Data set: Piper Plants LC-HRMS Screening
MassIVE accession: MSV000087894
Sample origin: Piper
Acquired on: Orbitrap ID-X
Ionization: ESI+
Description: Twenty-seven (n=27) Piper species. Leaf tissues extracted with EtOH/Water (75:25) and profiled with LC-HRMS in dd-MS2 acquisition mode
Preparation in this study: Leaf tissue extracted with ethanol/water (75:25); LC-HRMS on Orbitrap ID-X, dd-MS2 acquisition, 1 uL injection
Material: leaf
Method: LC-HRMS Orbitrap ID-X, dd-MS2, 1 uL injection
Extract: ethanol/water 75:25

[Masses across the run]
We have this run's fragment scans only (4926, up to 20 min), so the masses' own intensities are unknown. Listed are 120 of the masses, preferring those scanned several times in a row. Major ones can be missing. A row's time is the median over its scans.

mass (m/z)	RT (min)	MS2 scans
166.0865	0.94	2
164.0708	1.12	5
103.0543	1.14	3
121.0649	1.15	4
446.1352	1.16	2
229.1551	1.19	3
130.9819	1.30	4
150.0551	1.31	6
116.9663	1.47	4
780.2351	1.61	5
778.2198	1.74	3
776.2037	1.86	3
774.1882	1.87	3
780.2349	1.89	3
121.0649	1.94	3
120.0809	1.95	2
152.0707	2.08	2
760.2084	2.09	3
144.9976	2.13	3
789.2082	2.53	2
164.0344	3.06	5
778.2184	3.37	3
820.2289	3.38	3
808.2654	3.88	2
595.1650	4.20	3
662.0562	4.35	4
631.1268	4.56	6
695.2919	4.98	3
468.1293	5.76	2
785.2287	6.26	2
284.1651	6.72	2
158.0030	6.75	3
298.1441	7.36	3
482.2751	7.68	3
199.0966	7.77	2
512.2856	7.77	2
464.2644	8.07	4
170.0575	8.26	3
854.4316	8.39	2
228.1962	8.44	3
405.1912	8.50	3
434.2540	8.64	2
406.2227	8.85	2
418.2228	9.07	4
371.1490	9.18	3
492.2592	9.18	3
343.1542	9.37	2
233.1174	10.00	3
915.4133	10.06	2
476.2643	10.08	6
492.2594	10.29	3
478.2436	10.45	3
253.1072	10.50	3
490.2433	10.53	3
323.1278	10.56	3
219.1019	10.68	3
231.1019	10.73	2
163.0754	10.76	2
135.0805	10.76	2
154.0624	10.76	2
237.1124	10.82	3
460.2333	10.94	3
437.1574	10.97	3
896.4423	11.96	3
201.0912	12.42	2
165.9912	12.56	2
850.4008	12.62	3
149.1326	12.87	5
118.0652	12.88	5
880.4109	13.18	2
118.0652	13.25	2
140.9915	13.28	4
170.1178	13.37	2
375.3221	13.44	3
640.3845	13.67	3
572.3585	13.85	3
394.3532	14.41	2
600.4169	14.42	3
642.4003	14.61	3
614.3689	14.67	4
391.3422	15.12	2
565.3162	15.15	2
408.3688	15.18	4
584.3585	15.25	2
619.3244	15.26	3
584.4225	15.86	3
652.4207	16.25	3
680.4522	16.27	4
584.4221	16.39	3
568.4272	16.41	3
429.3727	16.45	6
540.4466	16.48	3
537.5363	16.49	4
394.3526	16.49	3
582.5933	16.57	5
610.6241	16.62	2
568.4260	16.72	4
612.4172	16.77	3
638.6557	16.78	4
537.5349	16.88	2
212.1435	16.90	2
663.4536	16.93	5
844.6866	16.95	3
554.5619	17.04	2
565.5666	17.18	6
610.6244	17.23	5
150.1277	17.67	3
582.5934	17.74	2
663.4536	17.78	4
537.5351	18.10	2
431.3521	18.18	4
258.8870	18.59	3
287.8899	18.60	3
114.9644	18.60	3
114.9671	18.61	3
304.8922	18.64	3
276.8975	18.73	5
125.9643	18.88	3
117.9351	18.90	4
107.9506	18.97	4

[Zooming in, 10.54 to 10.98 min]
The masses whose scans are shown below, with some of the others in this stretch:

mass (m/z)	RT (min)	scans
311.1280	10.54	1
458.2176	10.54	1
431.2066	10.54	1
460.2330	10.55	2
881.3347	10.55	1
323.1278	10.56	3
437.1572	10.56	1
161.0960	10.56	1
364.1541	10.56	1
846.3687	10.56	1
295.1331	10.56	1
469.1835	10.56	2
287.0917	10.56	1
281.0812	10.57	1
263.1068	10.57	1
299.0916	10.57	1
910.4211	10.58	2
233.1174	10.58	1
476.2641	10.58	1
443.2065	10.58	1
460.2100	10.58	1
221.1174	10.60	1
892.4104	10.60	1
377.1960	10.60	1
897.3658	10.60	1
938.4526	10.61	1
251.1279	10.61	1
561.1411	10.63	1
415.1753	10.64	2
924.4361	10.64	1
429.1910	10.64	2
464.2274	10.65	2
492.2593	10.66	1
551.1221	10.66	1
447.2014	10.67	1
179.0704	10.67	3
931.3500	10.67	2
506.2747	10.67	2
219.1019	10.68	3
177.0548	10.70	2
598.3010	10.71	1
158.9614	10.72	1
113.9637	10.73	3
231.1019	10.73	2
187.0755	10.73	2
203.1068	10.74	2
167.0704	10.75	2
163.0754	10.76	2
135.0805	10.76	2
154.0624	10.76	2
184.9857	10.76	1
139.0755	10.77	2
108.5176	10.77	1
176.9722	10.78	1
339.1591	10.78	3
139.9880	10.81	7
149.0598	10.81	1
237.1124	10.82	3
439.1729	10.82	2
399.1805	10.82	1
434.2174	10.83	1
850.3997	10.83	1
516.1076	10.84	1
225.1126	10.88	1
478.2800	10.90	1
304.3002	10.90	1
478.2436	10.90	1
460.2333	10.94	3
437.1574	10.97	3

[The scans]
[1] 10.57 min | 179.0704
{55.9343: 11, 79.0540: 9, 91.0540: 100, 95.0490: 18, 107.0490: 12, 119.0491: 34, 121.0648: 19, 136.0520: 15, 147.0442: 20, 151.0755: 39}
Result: Ion formula C10H11O3+; adduct and structure open.
Peak formulas, by exact mass: 151.0755 = C9H11O2+ loss of CO; 147.0442 = C9H7O2+ loss of CH4O; 136.0520 = C8H8O2+•; 121.0648 = C8H9O+ loss of C2H2O2; 119.0491 = C8H7O+ loss of C2H4O2; 107.0490 = C7H7O+ loss of C3H4O2; 95.0490 = C6H7O+ loss of C4H4O2; 91.0540 = C7H7+ loss of C3H4O3; 79.0540 = C6H7+ loss of C4H4O3

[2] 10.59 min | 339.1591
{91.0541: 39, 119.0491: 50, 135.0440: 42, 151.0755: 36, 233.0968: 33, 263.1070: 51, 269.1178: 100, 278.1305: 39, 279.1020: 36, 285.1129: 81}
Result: Tentative composition C21H23O4+.
Peak formulas, by exact mass: 279.1020 = C18H15O3+ loss of C3H8O; 278.1305 = C19H18O2+•; 269.1178 = C17H17O3+ loss of C4H6O; 263.1070 = C18H15O2+ loss of C3H8O2; 233.0968 = C17H13O+ loss of C4H10O3; 151.0755 = C9H11O2+ loss of C12H12O2; 135.0440 = C8H7O2+; 119.0491 = C8H7O+; 91.0541 = C7H7+
Ranked candidates for C21H22O4 [M+H]+: Orientanol B, COc1cc2c(cc1CC=C(C)C)C1Oc3cc(O)ccc3C1CO2: 0.10; something else: 0.90

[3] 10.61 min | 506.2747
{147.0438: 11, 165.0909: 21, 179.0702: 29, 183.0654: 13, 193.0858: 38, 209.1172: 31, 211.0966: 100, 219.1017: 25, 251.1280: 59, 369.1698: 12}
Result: Tentative composition C27H40NO8+.
Peak formulas, by exact mass: 251.1280 = C14H19O4+; 219.1017 = C13H15O3+; 211.0966 = C11H15O4+; 209.1172 = C12H17O3+; 193.0858 = C11H13O3+; 183.0654 = C9H11O4+; 179.0702 = C10H11O3+; 165.0909 = C10H13O2+; 147.0438 = C9H7O2+

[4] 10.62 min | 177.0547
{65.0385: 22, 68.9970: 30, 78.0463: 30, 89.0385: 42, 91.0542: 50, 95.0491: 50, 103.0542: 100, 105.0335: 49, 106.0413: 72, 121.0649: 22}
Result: Ion formula C10H9O3+; adduct and structure open.
Peak formulas, by exact mass: 121.0649 = C8H9O+ loss of C2O2; 106.0413 = C7H6O+•; 105.0335 = C7H5O+ loss of C3H4O2; 103.0542 = C8H7+ loss of C2H2O3; 95.0491 = C6H7O+ loss of C4H2O2; 91.0542 = C7H7+ loss of C3H2O3; 89.0385 = C7H5+ loss of C3H4O3; 78.0463 = C6H6+•; 68.9970 = C3HO2+ loss of C7H8O; 65.0385 = C5H5+ loss of C5H4O3

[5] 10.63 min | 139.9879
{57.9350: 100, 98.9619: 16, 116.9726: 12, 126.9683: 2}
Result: Likely inorganic or metal-containing ion.

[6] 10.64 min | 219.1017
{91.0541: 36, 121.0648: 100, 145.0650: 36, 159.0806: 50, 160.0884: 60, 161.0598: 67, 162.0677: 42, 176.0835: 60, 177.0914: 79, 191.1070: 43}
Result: Ion formula C13H15O3+; adduct and structure open.
Peak formulas, by exact mass: 191.1070 = C12H15O2+ loss of CO; 177.0914 = C11H13O2+ loss of C2H2O; 176.0835 = C11H12O2+•; 162.0677 = C10H10O2+•; 161.0598 = C10H9O2+ loss of C3H6O; 160.0884 = C11H12O+•; 159.0806 = C11H11O+ loss of C2H4O2; 145.0650 = C10H9O+ loss of C3H6O2; 121.0648 = C8H9O+ loss of C5H6O2; 91.0541 = C7H7+ loss of C6H8O3

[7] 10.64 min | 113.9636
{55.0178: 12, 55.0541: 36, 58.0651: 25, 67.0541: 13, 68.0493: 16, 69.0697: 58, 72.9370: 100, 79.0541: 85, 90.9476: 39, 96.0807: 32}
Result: No confident formula. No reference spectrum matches.

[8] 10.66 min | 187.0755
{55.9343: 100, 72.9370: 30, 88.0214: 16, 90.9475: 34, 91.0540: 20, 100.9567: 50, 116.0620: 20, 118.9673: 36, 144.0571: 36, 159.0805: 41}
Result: Likely inorganic or metal-containing ion.

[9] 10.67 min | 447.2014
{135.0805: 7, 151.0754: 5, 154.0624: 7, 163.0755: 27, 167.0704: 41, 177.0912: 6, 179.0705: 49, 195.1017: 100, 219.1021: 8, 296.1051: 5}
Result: Tentative composition C24H31O8+.
Peak formulas, by exact mass: 219.1021 = C13H15O3+; 195.1017 = C11H15O3+; 179.0705 = C10H11O3+; 177.0912 = C11H13O2+; 167.0704 = C9H11O3+; 163.0755 = C10H11O2+; 151.0754 = C9H11O2+; 135.0805 = C9H11O+

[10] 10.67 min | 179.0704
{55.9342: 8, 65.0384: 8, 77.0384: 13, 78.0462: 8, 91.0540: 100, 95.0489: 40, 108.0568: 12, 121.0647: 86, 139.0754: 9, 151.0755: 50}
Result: Ion formula C10H11O3+; adduct and structure open.
Peak formulas, by exact mass: 151.0755 = C9H11O2+ loss of CO; 121.0647 = C8H9O+ loss of C2H2O2; 108.0568 = C7H8O+•; 95.0489 = C6H7O+ loss of C4H4O2; 91.0540 = C7H7+ loss of C3H4O3; 77.0384 = C6H5+ loss of C4H6O3; 65.0384 = C5H5+ loss of C5H6O3

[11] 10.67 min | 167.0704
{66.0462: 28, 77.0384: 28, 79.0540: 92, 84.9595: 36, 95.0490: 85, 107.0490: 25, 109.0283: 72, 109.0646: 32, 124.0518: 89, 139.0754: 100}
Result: Ion formula C9H11O3+; adduct and structure open.
Peak formulas, by exact mass: 139.0754 = C8H11O2+ loss of CO; 124.0518 = C7H8O2+•; 109.0646 = C7H9O+ loss of C2H2O2; 109.0283 = C6H5O2+ loss of C3H6O; 107.0490 = C7H7O+ loss of C2H4O2; 95.0490 = C6H7O+ loss of C3H4O2; 79.0540 = C6H7+ loss of C3H4O3; 77.0384 = C6H5+ loss of C3H6O3

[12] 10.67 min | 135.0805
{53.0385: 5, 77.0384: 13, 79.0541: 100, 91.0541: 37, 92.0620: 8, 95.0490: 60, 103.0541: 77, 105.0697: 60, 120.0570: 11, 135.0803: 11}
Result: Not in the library, but it fragments like Cuminaldehyde (CC(C)c1ccc(C=O)cc1) offset by -14.0157 = -CH2. (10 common, 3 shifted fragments) Ion C9H11O+, neutral C9H10O. Suggests one CH2 fewer (demethylated form or lower homolog). The link is tentative.
Peak formulas, by exact mass: 135.0803 = C9H11O+ precursor; 120.0570 = C8H8O+•; 105.0697 = C8H9+ loss of CH2O; 103.0541 = C8H7+ loss of CH4O; 95.0490 = C6H7O+ loss of C3H4; 91.0541 = C7H7+ loss of C2H4O; 79.0541 = C6H7+ loss of C3H4O; 77.0384 = C6H5+ loss of C3H6O; 53.0385 = C4H5+ loss of C5H6O

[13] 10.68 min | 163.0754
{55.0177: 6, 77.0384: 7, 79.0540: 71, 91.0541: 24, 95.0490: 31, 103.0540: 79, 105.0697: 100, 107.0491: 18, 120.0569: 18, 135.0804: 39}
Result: Ion formula C10H11O2+; adduct and structure open.
Peak formulas, by exact mass: 135.0804 = C9H11O+ loss of CO; 120.0569 = C8H8O+•; 107.0491 = C7H7O+ loss of C3H4O; 105.0697 = C8H9+ loss of C2H2O2; 103.0540 = C8H7+ loss of C2H4O2; 95.0490 = C6H7O+ loss of C4H4O; 91.0541 = C7H7+ loss of C3H4O2; 79.0540 = C6H7+ loss of C4H4O2; 77.0384 = C6H5+ loss of C4H6O2; 55.0177 = C3H3O+ loss of C7H8O

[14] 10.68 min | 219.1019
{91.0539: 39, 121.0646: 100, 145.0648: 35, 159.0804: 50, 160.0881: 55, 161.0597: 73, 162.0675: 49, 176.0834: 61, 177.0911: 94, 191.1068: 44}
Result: Ion formula C13H15O3+; adduct and structure open.
Peak formulas, by exact mass: 191.1068 = C12H15O2+ loss of CO; 177.0911 = C11H13O2+ loss of C2H2O; 176.0834 = C11H12O2+•; 162.0675 = C10H10O2+•; 161.0597 = C10H9O2+ loss of C3H6O; 160.0881 = C11H12O+•; 159.0804 = C11H11O+ loss of C2H4O2; 145.0648 = C10H9O+ loss of C3H6O2; 121.0646 = C8H9O+ loss of C5H6O2; 91.0539 = C7H7+ loss of C6H8O3

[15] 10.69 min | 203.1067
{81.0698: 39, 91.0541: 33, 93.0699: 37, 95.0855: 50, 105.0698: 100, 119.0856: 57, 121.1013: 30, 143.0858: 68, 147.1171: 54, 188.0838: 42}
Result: Ion formula C13H15O2+; adduct and structure open.
Peak formulas, by exact mass: 188.0838 = C12H12O2+•; 147.1171 = C11H15+ loss of C2O2; 143.0858 = C11H11+ loss of C2H4O2; 121.1013 = C9H13+ loss of C4H2O2; 119.0856 = C9H11+ loss of C4H4O2; 105.0698 = C8H9+ loss of C5H6O2; 95.0855 = C7H11+ loss of C6H4O2; 93.0699 = C7H9+ loss of C6H6O2; 91.0541 = C7H7+ loss of C6H8O2; 81.0698 = C6H9+ loss of C7H6O2

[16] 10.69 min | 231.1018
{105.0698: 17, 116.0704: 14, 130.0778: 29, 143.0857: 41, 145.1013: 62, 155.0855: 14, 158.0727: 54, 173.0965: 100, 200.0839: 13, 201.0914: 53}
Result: Ion formula C14H15O3+; adduct and structure open.
Peak formulas, by exact mass: 201.0914 = C13H13O2+ loss of CH2O; 200.0839 = C13H12O2+•; 173.0965 = C12H13O+ loss of C2H2O2; 158.0727 = C11H10O+•; 155.0855 = C12H11+ loss of C2H4O3; 145.1013 = C11H13+ loss of C3H2O3; 143.0857 = C11H11+ loss of C3H4O3; 130.0778 = C10H10+•; 105.0698 = C8H9+ loss of C6H6O3

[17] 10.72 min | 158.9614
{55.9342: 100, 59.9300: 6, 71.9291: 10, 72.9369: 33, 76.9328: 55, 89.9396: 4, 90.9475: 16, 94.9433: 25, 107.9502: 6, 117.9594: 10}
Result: Likely salt cluster ion.

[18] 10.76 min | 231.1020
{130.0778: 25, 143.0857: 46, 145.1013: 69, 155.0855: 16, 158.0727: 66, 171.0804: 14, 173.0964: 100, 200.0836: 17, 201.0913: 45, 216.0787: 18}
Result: Ion formula C14H15O3+; adduct and structure open.
Peak formulas, by exact mass: 216.0787 = C13H12O3+•; 201.0913 = C13H13O2+ loss of CH2O; 200.0836 = C13H12O2+•; 173.0964 = C12H13O+ loss of C2H2O2; 171.0804 = C12H11O+ loss of C2H4O2; 158.0727 = C11H10O+•; 155.0855 = C12H11+ loss of C2H4O3; 145.1013 = C11H13+ loss of C3H2O3; 143.0857 = C11H11+ loss of C3H4O3; 130.0778 = C10H10+•

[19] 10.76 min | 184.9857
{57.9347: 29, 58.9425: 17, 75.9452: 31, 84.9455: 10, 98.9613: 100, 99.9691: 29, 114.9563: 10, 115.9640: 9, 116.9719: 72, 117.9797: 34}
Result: Likely inorganic or metal-containing ion.

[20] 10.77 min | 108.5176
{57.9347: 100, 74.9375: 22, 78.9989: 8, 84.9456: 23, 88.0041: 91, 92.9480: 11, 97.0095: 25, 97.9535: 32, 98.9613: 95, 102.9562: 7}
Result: Likely inorganic or metal-containing ion.

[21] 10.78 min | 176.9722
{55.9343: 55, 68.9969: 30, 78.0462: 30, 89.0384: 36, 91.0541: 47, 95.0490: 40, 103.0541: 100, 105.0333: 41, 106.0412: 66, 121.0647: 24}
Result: Likely inorganic or metal-containing ion. A better scan would help confirm this.

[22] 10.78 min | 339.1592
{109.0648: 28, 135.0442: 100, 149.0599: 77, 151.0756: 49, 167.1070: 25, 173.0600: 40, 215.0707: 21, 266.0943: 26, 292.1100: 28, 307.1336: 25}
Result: Ion formula C21H23O4+; adduct and structure open.
Peak formulas, by exact mass: 307.1336 = C20H19O3+ loss of CH4O; 292.1100 = C19H16O3+•; 266.0943 = C17H14O3+•; 215.0707 = C13H11O3+ loss of C8H12O; 173.0600 = C11H9O2+ loss of C10H14O2; 167.1070 = C10H15O2+ loss of C11H8O2; 151.0756 = C9H11O2+ loss of C12H12O2; 149.0599 = C9H9O2+ loss of C12H14O2; 135.0442 = C8H7O2+; 109.0648 = C7H9O+

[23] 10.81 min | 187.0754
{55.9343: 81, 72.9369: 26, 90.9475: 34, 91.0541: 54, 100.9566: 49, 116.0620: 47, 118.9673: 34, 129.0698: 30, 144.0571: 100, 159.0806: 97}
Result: Ion C12H11O2+, likely [M+H]+ of C12H10O2; structure open.
Peak formulas, by exact mass: 159.0806 = C11H11O+ loss of CO; 144.0571 = C10H8O+•; 129.0698 = C10H9+ loss of C2H2O2; 116.0620 = C9H8+•; 91.0541 = C7H7+ loss of C5H4O2

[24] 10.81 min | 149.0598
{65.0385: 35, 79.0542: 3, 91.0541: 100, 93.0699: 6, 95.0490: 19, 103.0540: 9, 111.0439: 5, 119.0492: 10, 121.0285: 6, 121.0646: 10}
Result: Ion formula C9H9O2+; adduct and structure open.
Peak formulas, by exact mass: 121.0646 = C8H9O+ loss of CO; 121.0285 = C7H5O2+ loss of C2H4; 119.0492 = C8H7O+ loss of CH2O; 111.0439 = C6H7O2+ loss of C3H2; 103.0540 = C8H7+ loss of CH2O2; 95.0490 = C6H7O+ loss of C3H2O; 93.0699 = C7H9+ loss of C2O2; 91.0541 = C7H7+ loss of C2H2O2; 65.0385 = C5H5+ loss of C4H4O2

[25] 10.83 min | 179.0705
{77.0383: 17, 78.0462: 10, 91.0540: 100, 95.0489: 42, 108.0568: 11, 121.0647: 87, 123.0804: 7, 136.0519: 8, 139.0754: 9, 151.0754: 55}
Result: Ion formula C10H11O3+; adduct and structure open.
Peak formulas, by exact mass: 151.0754 = C9H11O2+ loss of CO; 123.0804 = C8H11O+ loss of C2O2; 121.0647 = C8H9O+ loss of C2H2O2; 108.0568 = C7H8O+•; 95.0489 = C6H7O+ loss of C4H4O2; 91.0540 = C7H7+ loss of C3H4O3; 78.0462 = C6H6+•; 77.0383 = C6H5+ loss of C4H6O3

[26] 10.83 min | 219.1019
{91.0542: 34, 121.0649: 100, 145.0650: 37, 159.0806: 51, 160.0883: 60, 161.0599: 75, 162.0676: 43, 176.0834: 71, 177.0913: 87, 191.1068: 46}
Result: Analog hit: 7,8-dihydroxy-3,5,7-trimethyl-8H-isochromen-6-one | CC1=CC2=C(C)C(=O)C(C)(O)C(O)C2=CO1 | [M+H-H2O]+ | delta +14.0157 | +CH2. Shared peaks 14, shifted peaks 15. That gives C13H15O3+. The link is tentative.
Peak formulas, by exact mass: 191.1068 = C12H15O2+ loss of CO; 177.0913 = C11H13O2+ loss of C2H2O; 176.0834 = C11H12O2+•; 162.0676 = C10H10O2+•; 161.0599 = C10H9O2+ loss of C3H6O; 160.0883 = C11H12O+•; 159.0806 = C11H11O+ loss of C2H4O2; 145.0650 = C10H9O+ loss of C3H6O2; 121.0649 = C8H9O+ loss of C5H6O2; 91.0542 = C7H7+ loss of C6H8O3

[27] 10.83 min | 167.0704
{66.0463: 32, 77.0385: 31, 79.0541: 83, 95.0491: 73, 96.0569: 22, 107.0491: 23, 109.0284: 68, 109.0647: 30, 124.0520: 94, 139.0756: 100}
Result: Ion formula C9H11O3+; adduct and structure open.
Peak formulas, by exact mass: 139.0756 = C8H11O2+ loss of CO; 124.0520 = C7H8O2+•; 109.0647 = C7H9O+ loss of C2H2O2; 109.0284 = C6H5O2+ loss of C3H6O; 107.0491 = C7H7O+ loss of C2H4O2; 95.0491 = C6H7O+ loss of C3H4O2; 79.0541 = C6H7+ loss of C3H4O3; 77.0385 = C6H5+ loss of C3H6O3

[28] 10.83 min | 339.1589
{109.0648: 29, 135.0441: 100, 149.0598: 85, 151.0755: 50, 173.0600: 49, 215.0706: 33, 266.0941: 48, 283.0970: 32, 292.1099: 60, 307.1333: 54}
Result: Tentative composition C21H23O4+.
Peak formulas, by exact mass: 307.1333 = C20H19O3+ loss of CH4O; 292.1099 = C19H16O3+•; 283.0970 = C17H15O4+ loss of C4H8; 266.0941 = C17H14O3+•; 215.0706 = C13H11O3+ loss of C8H12O; 173.0600 = C11H9O2+ loss of C10H14O2; 151.0755 = C9H11O2+ loss of C12H12O2; 149.0598 = C9H9O2+ loss of C12H14O2; 135.0441 = C8H7O2+; 109.0648 = C7H9O+

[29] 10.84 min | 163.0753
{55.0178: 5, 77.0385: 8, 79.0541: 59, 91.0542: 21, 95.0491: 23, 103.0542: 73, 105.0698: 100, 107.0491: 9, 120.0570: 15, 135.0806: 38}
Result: Ion formula C10H11O2+; adduct and structure open.
Peak formulas, by exact mass: 135.0806 = C9H11O+ loss of CO; 120.0570 = C8H8O+•; 107.0491 = C7H7O+ loss of C3H4O; 105.0698 = C8H9+ loss of C2H2O2; 103.0542 = C8H7+ loss of C2H4O2; 95.0491 = C6H7O+ loss of C4H4O; 91.0542 = C7H7+ loss of C3H4O2; 79.0541 = C6H7+ loss of C4H4O2; 77.0385 = C6H5+ loss of C4H6O2; 55.0178 = C3H3O+ loss of C7H8O

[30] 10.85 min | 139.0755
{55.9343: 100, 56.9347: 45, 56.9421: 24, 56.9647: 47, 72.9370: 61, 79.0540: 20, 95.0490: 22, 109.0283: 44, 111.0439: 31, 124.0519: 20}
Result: Ion C8H11O2+, likely [M+H]+ of C8H10O2; structure open. Much of the strong signal is not assigned to this ion.

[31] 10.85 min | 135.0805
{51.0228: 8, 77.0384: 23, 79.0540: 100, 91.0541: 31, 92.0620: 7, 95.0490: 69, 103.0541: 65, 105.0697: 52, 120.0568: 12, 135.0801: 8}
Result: Ion formula C9H11O+; adduct and structure open.
Peak formulas, by exact mass: 135.0801 = C9H11O+ precursor; 120.0568 = C8H8O+•; 105.0697 = C8H9+ loss of CH2O; 103.0541 = C8H7+ loss of CH4O; 95.0490 = C6H7O+ loss of C3H4; 91.0541 = C7H7+ loss of C2H4O; 79.0540 = C6H7+ loss of C3H4O; 77.0384 = C6H5+ loss of C3H6O; 51.0228 = C4H3+ loss of C5H8O

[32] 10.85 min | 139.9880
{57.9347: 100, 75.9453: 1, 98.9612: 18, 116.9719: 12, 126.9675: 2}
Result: Likely inorganic or metal-containing ion.

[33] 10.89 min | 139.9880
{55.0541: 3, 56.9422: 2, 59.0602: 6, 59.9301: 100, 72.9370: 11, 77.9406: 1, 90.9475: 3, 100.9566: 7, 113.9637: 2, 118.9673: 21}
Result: Likely inorganic or metal-containing ion.

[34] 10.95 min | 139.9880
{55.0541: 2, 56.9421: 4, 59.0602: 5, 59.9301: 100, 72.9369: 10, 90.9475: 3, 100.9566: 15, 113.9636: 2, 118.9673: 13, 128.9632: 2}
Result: Likely inorganic or metal-containing ion.

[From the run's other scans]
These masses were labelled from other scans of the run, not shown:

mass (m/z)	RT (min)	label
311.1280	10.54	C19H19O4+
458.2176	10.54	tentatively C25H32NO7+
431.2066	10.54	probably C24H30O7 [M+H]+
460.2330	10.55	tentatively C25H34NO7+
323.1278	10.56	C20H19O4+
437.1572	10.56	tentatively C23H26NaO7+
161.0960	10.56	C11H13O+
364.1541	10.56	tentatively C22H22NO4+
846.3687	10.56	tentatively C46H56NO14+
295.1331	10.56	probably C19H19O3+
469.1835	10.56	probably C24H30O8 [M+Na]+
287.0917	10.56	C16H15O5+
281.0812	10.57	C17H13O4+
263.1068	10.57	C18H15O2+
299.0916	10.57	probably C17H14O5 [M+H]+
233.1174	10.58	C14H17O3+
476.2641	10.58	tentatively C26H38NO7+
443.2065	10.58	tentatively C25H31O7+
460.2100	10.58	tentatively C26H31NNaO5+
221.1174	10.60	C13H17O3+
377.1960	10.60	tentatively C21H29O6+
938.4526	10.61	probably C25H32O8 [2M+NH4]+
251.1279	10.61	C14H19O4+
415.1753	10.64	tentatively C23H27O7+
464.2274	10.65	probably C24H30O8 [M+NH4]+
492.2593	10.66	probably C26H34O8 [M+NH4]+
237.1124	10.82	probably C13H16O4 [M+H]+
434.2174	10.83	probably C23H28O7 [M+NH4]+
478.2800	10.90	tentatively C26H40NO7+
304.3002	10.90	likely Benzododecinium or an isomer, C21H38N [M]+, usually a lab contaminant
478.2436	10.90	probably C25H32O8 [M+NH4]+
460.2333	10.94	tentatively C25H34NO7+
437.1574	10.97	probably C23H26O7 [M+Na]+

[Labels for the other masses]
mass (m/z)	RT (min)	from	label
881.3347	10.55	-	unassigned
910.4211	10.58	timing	probably [2M+NH4]+ of the molecule that gives 464.2274 (C24H30O8)
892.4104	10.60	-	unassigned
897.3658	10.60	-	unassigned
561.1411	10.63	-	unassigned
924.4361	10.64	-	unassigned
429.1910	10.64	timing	probably [M+H-H2O]+ of the molecule that gives 464.2274 (C24H30O8)
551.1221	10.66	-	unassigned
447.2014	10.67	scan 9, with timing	probably [M+H]+ of the molecule that gives 464.2274 (C24H30O8)
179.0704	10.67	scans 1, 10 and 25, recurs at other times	C10H11O3+ (perhaps background, or a peak's tail)
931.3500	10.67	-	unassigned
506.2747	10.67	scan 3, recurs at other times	tentatively C27H40NO8+ (perhaps background, or a peak's tail)
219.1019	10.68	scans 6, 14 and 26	C13H15O3+
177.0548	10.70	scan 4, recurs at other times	C10H9O3+ (perhaps background, or a peak's tail)
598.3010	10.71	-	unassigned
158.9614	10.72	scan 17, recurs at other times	probably a salt cluster ion (perhaps background, or a peak's tail)
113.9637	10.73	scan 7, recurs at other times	unassigned (perhaps background, or a peak's tail)
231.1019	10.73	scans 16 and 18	C14H15O3+
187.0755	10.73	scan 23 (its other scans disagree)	probably C12H10O2 [M+H]+
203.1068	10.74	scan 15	C13H15O2+
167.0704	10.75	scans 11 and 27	C9H11O3+
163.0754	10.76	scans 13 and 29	C10H11O2+
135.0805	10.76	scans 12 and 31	C9H11O+
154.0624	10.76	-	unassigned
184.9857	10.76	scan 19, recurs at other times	probably an inorganic or metal-containing ion (perhaps background, or a peak's tail)
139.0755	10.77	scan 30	probably C8H10O2 [M+H]+ (the spectrum may be mixed)
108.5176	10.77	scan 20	probably an inorganic or metal-containing ion
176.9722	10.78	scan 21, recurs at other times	probably an inorganic or metal-containing ion (perhaps background, or a peak's tail)
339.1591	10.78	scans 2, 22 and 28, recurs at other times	tentatively C21H23O4+ (perhaps background, or a peak's tail)
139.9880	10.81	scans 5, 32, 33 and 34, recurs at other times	probably an inorganic or metal-containing ion (perhaps background, or a peak's tail)
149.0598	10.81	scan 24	C9H9O2+
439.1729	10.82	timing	probably [M+Na]+ of the molecule that gives 434.2174 (C23H28O7)
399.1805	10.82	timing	probably [M+H-H2O]+ of the molecule that gives 434.2174 (C23H28O7)
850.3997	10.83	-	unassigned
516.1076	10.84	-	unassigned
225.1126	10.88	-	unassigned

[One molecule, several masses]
- At 10.65 min, 4 masses probably come from one molecule, C24H30O8: 464.2274 [M+NH4]+, 447.2014 [M+H]+, 429.1910 [M+H-H2O]+ and 910.4211 [2M+NH4]+.
- At 10.83 min, 3 masses probably come from one molecule, C23H28O7: 434.2174 [M+NH4]+, 439.1729 [M+Na]+ and 399.1805 [M+H-H2O]+.